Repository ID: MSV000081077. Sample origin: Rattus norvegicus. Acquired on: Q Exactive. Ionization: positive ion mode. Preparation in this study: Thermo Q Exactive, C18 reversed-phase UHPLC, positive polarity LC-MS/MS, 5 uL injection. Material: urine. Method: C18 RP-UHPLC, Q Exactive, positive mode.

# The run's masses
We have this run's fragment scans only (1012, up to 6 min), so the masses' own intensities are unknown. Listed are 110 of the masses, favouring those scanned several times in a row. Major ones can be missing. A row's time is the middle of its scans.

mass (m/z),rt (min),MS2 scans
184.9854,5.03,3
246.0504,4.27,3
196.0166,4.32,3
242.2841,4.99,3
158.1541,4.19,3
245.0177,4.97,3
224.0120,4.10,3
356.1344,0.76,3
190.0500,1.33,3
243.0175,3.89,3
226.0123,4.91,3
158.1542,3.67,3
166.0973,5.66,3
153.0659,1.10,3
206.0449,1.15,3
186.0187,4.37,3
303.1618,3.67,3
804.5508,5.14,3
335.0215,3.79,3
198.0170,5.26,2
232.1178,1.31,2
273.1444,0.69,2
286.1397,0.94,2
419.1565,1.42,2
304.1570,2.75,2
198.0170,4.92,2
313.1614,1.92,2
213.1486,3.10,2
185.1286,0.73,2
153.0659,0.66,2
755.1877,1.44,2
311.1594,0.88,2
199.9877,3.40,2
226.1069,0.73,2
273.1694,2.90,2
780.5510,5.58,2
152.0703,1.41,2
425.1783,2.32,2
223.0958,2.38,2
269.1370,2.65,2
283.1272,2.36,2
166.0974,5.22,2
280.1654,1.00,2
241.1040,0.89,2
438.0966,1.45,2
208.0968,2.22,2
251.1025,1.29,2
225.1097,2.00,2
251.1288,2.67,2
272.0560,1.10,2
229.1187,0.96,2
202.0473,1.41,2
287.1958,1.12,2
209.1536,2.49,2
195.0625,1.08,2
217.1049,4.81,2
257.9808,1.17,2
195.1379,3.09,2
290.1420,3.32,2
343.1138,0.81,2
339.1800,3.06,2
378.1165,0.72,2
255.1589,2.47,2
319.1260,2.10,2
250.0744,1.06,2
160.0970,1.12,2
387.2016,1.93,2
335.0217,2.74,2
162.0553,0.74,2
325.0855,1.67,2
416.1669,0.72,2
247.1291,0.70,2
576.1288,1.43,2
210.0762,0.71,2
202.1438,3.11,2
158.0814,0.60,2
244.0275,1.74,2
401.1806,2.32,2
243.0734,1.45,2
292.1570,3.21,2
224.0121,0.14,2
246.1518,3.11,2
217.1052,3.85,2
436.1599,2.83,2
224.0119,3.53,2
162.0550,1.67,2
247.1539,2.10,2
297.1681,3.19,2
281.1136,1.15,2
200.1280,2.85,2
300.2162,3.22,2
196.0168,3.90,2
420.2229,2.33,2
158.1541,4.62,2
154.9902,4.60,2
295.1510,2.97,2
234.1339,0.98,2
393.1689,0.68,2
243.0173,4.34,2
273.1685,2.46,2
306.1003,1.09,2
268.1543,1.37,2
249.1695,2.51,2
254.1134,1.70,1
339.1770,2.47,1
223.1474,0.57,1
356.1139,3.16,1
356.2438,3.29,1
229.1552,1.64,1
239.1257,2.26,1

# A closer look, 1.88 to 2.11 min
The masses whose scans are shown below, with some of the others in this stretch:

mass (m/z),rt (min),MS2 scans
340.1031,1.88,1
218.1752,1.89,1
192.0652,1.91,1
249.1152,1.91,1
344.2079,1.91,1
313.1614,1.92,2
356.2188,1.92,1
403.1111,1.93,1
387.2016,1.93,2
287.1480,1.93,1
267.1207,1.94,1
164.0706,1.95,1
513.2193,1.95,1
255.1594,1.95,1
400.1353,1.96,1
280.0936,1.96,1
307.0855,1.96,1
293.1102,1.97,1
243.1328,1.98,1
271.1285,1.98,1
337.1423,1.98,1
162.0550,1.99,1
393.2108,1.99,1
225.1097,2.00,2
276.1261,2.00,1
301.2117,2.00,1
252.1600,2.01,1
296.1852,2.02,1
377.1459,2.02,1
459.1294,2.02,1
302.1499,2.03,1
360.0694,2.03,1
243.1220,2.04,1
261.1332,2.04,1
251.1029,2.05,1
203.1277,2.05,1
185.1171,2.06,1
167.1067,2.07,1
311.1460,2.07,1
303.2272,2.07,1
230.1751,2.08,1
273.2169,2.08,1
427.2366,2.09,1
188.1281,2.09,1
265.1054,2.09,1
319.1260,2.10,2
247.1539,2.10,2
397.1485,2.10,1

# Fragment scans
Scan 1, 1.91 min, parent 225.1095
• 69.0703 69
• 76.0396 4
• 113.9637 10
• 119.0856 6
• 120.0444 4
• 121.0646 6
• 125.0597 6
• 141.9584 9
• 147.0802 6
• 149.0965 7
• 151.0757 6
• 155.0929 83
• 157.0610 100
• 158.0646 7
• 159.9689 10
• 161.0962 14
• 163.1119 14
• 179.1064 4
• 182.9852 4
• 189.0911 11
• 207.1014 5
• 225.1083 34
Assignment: Tentative composition C10H18NaO4+. Another ion of the same compound would help confirm this.

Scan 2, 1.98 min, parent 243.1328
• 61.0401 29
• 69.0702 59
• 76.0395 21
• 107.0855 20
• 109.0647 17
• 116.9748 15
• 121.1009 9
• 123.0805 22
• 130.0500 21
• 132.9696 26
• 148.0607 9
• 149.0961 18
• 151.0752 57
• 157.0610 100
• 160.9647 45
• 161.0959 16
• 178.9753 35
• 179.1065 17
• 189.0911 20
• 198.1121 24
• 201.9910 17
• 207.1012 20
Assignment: Losses from the precursor: CH3NO to 198.1121. Fragments with one fitting formula: 157.0610 C6H9N2O3+, 130.0500 C5H8NO3+, 107.0855 C8H11+, 76.0395 C2H6NO2+, 69.0702 C5H9+.

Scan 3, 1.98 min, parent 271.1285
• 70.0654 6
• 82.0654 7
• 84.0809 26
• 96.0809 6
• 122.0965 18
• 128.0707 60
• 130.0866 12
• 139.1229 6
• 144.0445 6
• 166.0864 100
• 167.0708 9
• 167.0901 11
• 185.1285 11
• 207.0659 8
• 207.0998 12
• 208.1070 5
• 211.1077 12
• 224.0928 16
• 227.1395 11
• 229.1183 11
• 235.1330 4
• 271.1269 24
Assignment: Losses from the precursor: C2H2O to 229.1183, CO2 to 227.1395, C2H4O2 to 211.1077, C3H2O3 to 185.1285. Fragments with one fitting formula: 130.0866 C6H12NO2+, 128.0707 C6H10NO2+, 122.0965 C8H12N+, 84.0809 C5H10N+, 82.0654 C5H8N+. Candidate ion formulas, none certain: C12H19N2O5+ 0.44.

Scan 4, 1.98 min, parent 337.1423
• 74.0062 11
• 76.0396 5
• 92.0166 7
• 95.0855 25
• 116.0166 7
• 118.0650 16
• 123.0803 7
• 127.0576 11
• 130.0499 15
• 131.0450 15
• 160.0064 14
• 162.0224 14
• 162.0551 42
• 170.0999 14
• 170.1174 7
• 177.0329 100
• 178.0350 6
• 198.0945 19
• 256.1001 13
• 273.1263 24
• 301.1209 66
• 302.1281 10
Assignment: Losses from the precursor: 2 H2O to 301.1209, CH2O2 + H2O to 273.1263. Fragments with one fitting formula: 130.0499 C5H8NO3+, 118.0650 C8H8N+, 95.0855 C7H11+, 76.0396 C2H6NO2+. Candidate ion formulas, none certain: C13H25N2O6S+ 0.44.

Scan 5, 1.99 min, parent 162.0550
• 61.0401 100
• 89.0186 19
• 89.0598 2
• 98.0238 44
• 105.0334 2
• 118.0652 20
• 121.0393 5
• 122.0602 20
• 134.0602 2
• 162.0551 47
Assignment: Losses from the precursor: CO2 to 118.0652. The ion is C9H8NO2+. Another ion of the same compound would help confirm this.

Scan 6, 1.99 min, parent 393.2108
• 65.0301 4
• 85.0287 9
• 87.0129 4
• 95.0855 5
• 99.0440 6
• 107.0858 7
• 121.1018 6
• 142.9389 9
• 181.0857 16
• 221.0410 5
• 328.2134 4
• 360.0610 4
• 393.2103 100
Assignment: Likely Octaethylene glycol, OCCOCCOCCOCCOCCOCCOCCOCCO (C16H34O9, [M+Na]+). Another ion of the same compound would help confirm this. Confidence 0.75.

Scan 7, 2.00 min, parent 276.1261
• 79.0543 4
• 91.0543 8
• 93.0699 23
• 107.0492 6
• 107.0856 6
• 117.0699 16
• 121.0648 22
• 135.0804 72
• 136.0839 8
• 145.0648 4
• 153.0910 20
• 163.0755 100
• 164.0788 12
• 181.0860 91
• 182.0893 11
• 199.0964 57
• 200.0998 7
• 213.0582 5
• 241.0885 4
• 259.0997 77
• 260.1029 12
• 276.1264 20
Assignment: Assigned ions: 259.0997 C12H19O4S+, 181.0860 C10H13O3+, 163.0755 C10H11O2+. C12H22NO4S+; most likely C12H18O4S as [M+NH4]+. No structure assigned. Confidence 0.93.

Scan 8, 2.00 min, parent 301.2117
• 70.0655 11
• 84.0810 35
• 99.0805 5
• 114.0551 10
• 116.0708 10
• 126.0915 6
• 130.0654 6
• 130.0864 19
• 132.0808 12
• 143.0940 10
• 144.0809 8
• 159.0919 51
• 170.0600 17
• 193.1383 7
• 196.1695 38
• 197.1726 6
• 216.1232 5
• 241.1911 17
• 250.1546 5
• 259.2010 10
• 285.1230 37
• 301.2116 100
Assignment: Losses from the precursor: C2H2O to 259.2010, C2H4O2 to 241.1911. Peaks explained: 196.1695 C12H22NO+, 159.0919 C10H11N2+, 84.0810 C5H10N+. C15H29N2O4+; most likely C15H28N2O4 as [M+H]+. No structure assigned. Confidence 0.83.
Chance of each structure for C15H28N2O4 [M+H]+: CCCCCCC(=O)NCCCCC(NC(C)=O)C(=O)O (in silico) (15%) | CCCCCCC(=O)NC(CCCCNC(C)=O)C(=O)O (in silico) (3%) | none of these (82%)

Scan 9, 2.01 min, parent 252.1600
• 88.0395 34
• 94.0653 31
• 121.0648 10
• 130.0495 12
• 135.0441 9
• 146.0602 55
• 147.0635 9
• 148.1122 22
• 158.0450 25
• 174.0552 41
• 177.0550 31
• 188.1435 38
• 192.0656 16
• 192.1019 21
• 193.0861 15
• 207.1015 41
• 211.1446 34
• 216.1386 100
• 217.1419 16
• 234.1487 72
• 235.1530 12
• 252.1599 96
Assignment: Losses from the precursor: H2O to 234.1487, 2 H2O to 216.1386, C2H7N to 207.1015, CH2O2 + H2O to 188.1435. Fragments: 234.1487 C14H20NO2+, 216.1386 C14H18NO+, 207.1015 C12H15O3+. Tentative composition C14H22NO3+. Confidence 0.84.
Chance of each structure for C14H21NO3 [M+H]+: CC(C)NC1CCc2c(ccc(O)c2CO)C1O (15%) | 8-(4-hydroxyanilino)octanoic acid, O=C(O)CCCCCCCNc1ccc(O)cc1 (5%) | none of these (80%)

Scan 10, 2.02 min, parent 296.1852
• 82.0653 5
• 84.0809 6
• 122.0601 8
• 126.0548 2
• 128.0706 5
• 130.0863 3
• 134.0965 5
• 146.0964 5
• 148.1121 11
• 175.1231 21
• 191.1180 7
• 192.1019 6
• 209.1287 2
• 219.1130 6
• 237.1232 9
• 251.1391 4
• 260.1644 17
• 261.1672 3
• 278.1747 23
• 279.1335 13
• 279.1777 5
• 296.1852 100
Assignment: Losses from the precursor: H2O to 278.1747, 2 H2O to 260.1644. Fragments with one fitting formula: 148.1121 C10H14N+, 146.0964 C10H12N+, 134.0965 C9H12N+, 84.0809 C5H10N+, 82.0653 C5H8N+.

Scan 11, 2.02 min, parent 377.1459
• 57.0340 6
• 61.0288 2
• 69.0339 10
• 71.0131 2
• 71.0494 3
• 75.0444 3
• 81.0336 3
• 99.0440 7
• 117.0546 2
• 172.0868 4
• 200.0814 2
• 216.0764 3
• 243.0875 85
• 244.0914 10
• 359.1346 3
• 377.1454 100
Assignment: Assigned product ions: 99.0440 C5H7O2+, 69.0339 C4H5O+. Level 2: Riboflavin | C17H20N4O6 | [M+H]+ | Cc1cc2nc3c(=O)[nH]c(=O)nc-3n(CC(O)C(O)C(O)CO)c2cc1C

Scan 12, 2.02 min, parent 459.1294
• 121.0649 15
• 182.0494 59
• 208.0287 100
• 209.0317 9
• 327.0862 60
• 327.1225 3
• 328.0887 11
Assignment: Losses from the precursor: C5H8O4 to 327.0862. Fragment formulas: 208.0287 C7H6N5OS+, 182.0494 C6H8N5S+, 121.0649 C8H9O+. Likely CSc1nc(NC(=O)NC(C(=O)O)C(C)O)c2ncn(C3OC(CO)C(O)C3O)c2n1 (C16H22N6O8S, [M+H]+). Confidence 0.74.
Chance of each structure for C16H22N6O8S [M+H]+: CSc1nc(NC(=O)NC(C(=O)O)C(C)O)c2ncn(C3OC(CO)C(O)C3O)c2n1 (74%) | none of these (26%)

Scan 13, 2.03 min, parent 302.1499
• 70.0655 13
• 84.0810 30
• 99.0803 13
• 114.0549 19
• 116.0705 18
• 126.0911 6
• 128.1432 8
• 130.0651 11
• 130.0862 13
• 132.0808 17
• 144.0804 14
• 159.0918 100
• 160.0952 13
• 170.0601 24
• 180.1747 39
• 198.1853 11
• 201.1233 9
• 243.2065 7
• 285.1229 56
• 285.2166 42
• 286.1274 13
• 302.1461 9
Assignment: Losses from the precursor: NH3 to 285.1229. Assigned ions: 285.1229 C16H17N2O3+, 170.0601 C11H8NO+, 159.0918 C10H11N2+, 116.0705 C5H10NO2+, 114.0549 C5H8NO2+, 84.0810 C5H10N+. Likely trp-pro, NC(Cc1c[nH]c2ccccc12)C(=O)N1CCCC1C(=O)O or a close isomer (C16H19N3O3, [M+H]+). Confidence 0.86. Class: Carboxylic acids and derivatives.

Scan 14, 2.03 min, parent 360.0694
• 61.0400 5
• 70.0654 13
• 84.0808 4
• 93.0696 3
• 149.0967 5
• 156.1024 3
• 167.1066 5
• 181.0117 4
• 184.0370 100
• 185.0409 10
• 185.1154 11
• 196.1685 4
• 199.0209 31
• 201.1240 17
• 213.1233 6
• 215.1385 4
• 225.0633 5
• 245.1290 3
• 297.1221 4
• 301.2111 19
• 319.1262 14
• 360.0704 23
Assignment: Losses from the precursor: C6H8O6 to 184.0370. Assigned product ions: 199.0209 C6H8NaO6+, 184.0370 C9H7NNaO2+, 149.0967 C10H13O+, 70.0654 C4H8N+. Tentative composition C15H15NNaO8+. Confidence 0.51.

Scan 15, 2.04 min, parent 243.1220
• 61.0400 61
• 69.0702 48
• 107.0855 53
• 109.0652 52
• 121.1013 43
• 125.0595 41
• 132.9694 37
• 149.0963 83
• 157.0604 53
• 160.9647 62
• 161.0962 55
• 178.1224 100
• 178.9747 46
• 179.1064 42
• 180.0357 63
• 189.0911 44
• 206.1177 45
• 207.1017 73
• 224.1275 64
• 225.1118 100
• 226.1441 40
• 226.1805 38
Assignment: Losses from the precursor: H2O to 225.1118, 2 H2O to 207.1017, 3 H2O to 189.0911, CH2O2 + H2O to 179.1064. Tentative composition C12H19O5+. This scan alone may not settle the call. Confidence 0.78.

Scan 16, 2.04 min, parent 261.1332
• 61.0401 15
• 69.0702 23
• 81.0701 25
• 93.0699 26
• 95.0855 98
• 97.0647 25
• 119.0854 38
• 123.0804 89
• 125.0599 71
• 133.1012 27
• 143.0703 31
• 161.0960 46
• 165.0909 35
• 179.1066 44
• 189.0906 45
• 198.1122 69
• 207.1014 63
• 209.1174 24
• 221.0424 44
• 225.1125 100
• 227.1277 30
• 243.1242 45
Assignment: Fragment formulas: 225.1125 C12H17O4+, 95.0855 C7H11+. Tentative composition C12H21O6+. Confidence 0.83.

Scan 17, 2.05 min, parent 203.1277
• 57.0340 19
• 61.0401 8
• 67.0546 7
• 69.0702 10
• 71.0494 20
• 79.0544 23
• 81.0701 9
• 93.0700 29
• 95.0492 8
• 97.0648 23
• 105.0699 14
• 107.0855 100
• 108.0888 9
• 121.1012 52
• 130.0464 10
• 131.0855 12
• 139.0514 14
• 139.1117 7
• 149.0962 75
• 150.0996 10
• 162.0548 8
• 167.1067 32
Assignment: Assigned ions: 149.0962 C10H13O+, 107.0855 C8H11+. C10H19O4+; most likely C10H18O4 as [M+H]+. No structure assigned. Confidence 0.95.

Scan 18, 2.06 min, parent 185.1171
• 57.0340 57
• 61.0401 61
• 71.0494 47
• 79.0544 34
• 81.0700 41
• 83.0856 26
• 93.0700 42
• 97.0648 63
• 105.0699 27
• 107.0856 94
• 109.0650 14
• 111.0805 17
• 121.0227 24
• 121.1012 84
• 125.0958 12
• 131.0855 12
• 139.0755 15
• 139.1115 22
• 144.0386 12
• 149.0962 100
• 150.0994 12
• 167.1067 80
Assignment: Comes out with scan 17, and together they fit one molecule, C10H18O4, as [M+H]+ there and [M+H-H2O]+ here. So this ion is probably C10H17O3+.

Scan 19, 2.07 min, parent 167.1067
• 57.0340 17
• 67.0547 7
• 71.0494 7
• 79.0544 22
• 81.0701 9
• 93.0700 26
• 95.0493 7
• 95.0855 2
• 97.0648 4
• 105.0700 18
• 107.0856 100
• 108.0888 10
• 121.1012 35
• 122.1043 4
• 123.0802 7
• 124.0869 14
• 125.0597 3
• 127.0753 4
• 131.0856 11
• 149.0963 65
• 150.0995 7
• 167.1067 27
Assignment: Comes out with scan 17, and the two masses fit one molecule, C10H18O4, as [M+H]+ there and [M+H-2H2O]+ here. So this ion is probably C10H15O2+.

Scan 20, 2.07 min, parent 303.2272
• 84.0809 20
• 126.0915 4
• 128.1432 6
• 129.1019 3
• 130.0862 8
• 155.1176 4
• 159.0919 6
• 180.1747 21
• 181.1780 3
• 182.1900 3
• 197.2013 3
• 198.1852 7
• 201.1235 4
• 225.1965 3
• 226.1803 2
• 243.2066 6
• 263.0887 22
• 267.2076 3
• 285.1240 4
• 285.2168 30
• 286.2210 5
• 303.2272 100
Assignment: Assigned ions: 285.2168 C15H29N2O3+, 180.1747 C12H22N+, 84.0809 C5H10N+. C15H31N2O4+; most likely C15H30N2O4 as [M+H]+. No structure assigned. Confidence 0.96. Class: Carboxylic acids and derivatives.
Chance of each structure for C15H30N2O4 [M+H]+: CCCCCC(O)CNCCCCC(NC(C)=O)C(=O)O (in silico) (15%) | none of these (85%)

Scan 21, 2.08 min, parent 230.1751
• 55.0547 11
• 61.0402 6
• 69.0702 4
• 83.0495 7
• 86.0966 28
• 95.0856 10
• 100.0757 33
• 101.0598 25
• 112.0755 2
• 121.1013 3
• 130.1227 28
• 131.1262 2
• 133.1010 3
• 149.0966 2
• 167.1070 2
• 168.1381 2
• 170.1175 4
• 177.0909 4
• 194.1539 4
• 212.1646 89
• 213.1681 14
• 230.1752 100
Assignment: Peaks explained: 212.1646 C12H22NO2+, 130.1227 C7H16NO+, 101.0598 C5H9O2+, 100.0757 C5H10NO+, 86.0966 C5H12N+, 55.0547 C4H7+. C12H24NO3+; most likely C12H23NO3 as [M+H]+. No structure assigned. Confidence 0.94.

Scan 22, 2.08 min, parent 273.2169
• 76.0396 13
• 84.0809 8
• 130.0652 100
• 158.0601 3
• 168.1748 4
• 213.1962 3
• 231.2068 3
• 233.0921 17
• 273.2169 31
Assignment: Fragments with one fitting formula: 84.0809 C5H10N+, 76.0396 C2H6NO2+. Candidate ion formulas, none certain: C14H29N2O3+ 0.71. The first would be C14H28N2O3 as [M+H]+.

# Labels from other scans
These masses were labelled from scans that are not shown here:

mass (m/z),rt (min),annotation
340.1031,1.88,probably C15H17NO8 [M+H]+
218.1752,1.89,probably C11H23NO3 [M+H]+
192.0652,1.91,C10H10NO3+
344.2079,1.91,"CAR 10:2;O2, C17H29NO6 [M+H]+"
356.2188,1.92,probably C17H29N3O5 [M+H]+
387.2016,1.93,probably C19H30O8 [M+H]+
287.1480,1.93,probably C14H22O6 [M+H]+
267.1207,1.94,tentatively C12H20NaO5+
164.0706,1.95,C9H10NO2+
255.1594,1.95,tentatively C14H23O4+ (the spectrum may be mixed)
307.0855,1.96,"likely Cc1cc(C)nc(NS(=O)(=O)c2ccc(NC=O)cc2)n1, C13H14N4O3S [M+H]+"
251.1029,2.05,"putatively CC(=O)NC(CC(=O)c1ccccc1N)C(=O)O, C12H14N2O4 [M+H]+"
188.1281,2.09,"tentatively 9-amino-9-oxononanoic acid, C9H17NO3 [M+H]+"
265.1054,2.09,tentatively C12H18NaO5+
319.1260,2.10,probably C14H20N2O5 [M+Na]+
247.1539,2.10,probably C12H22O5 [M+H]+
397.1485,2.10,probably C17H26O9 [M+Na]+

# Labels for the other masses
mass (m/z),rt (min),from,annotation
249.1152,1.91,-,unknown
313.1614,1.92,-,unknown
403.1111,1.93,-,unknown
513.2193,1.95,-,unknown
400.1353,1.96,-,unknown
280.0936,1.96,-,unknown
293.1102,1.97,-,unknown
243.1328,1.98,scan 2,unknown
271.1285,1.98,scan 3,unknown
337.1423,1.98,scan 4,unknown
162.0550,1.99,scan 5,probably C9H8NO2+
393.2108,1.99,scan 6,"likely Octaethylene glycol, C16H34O9 [M+Na]+, usually a lab contaminant"
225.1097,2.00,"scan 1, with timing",probably [M+Na]+ of the molecule that gives 203.1277 (C10H18O4)
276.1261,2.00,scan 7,probably C12H18O4S [M+NH4]+
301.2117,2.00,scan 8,probably C15H28N2O4 [M+H]+
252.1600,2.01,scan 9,tentatively C14H22NO3+
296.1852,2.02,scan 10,unknown
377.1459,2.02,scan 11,"putatively Riboflavin, C17H20N4O6 [M+H]+"
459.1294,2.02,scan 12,"likely CSc1nc(NC(=O)NC(C(=O)O)C(C)O)c2ncn(C3OC(CO)C(O)C3O)c2n1, C16H22N6O8S [M+H]+"
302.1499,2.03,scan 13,"likely trp-pro or an isomer, C16H19N3O3 [M+H]+"
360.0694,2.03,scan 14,tentatively C15H15NNaO8+
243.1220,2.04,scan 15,tentatively C12H19O5+
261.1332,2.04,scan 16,tentatively C12H21O6+
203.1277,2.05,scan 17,probably C10H18O4 [M+H]+
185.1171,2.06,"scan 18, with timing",probably [M+H-H2O]+ of the molecule that gives 203.1277 (C10H18O4)
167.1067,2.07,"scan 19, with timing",probably [M+H-2H2O]+ of the molecule that gives 203.1277 (C10H18O4)
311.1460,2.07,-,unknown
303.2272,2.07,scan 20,probably C15H30N2O4 [M+H]+
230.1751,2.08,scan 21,probably C12H23NO3 [M+H]+
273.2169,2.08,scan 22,unknown
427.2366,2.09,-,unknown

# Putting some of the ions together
- At 2.05 min, 4 masses probably come from one molecule, C10H18O4: 203.1277 [M+H]+, 225.1097 [M+Na]+, 185.1171 [M+H-H2O]+ and 167.1067 [M+H-2H2O]+.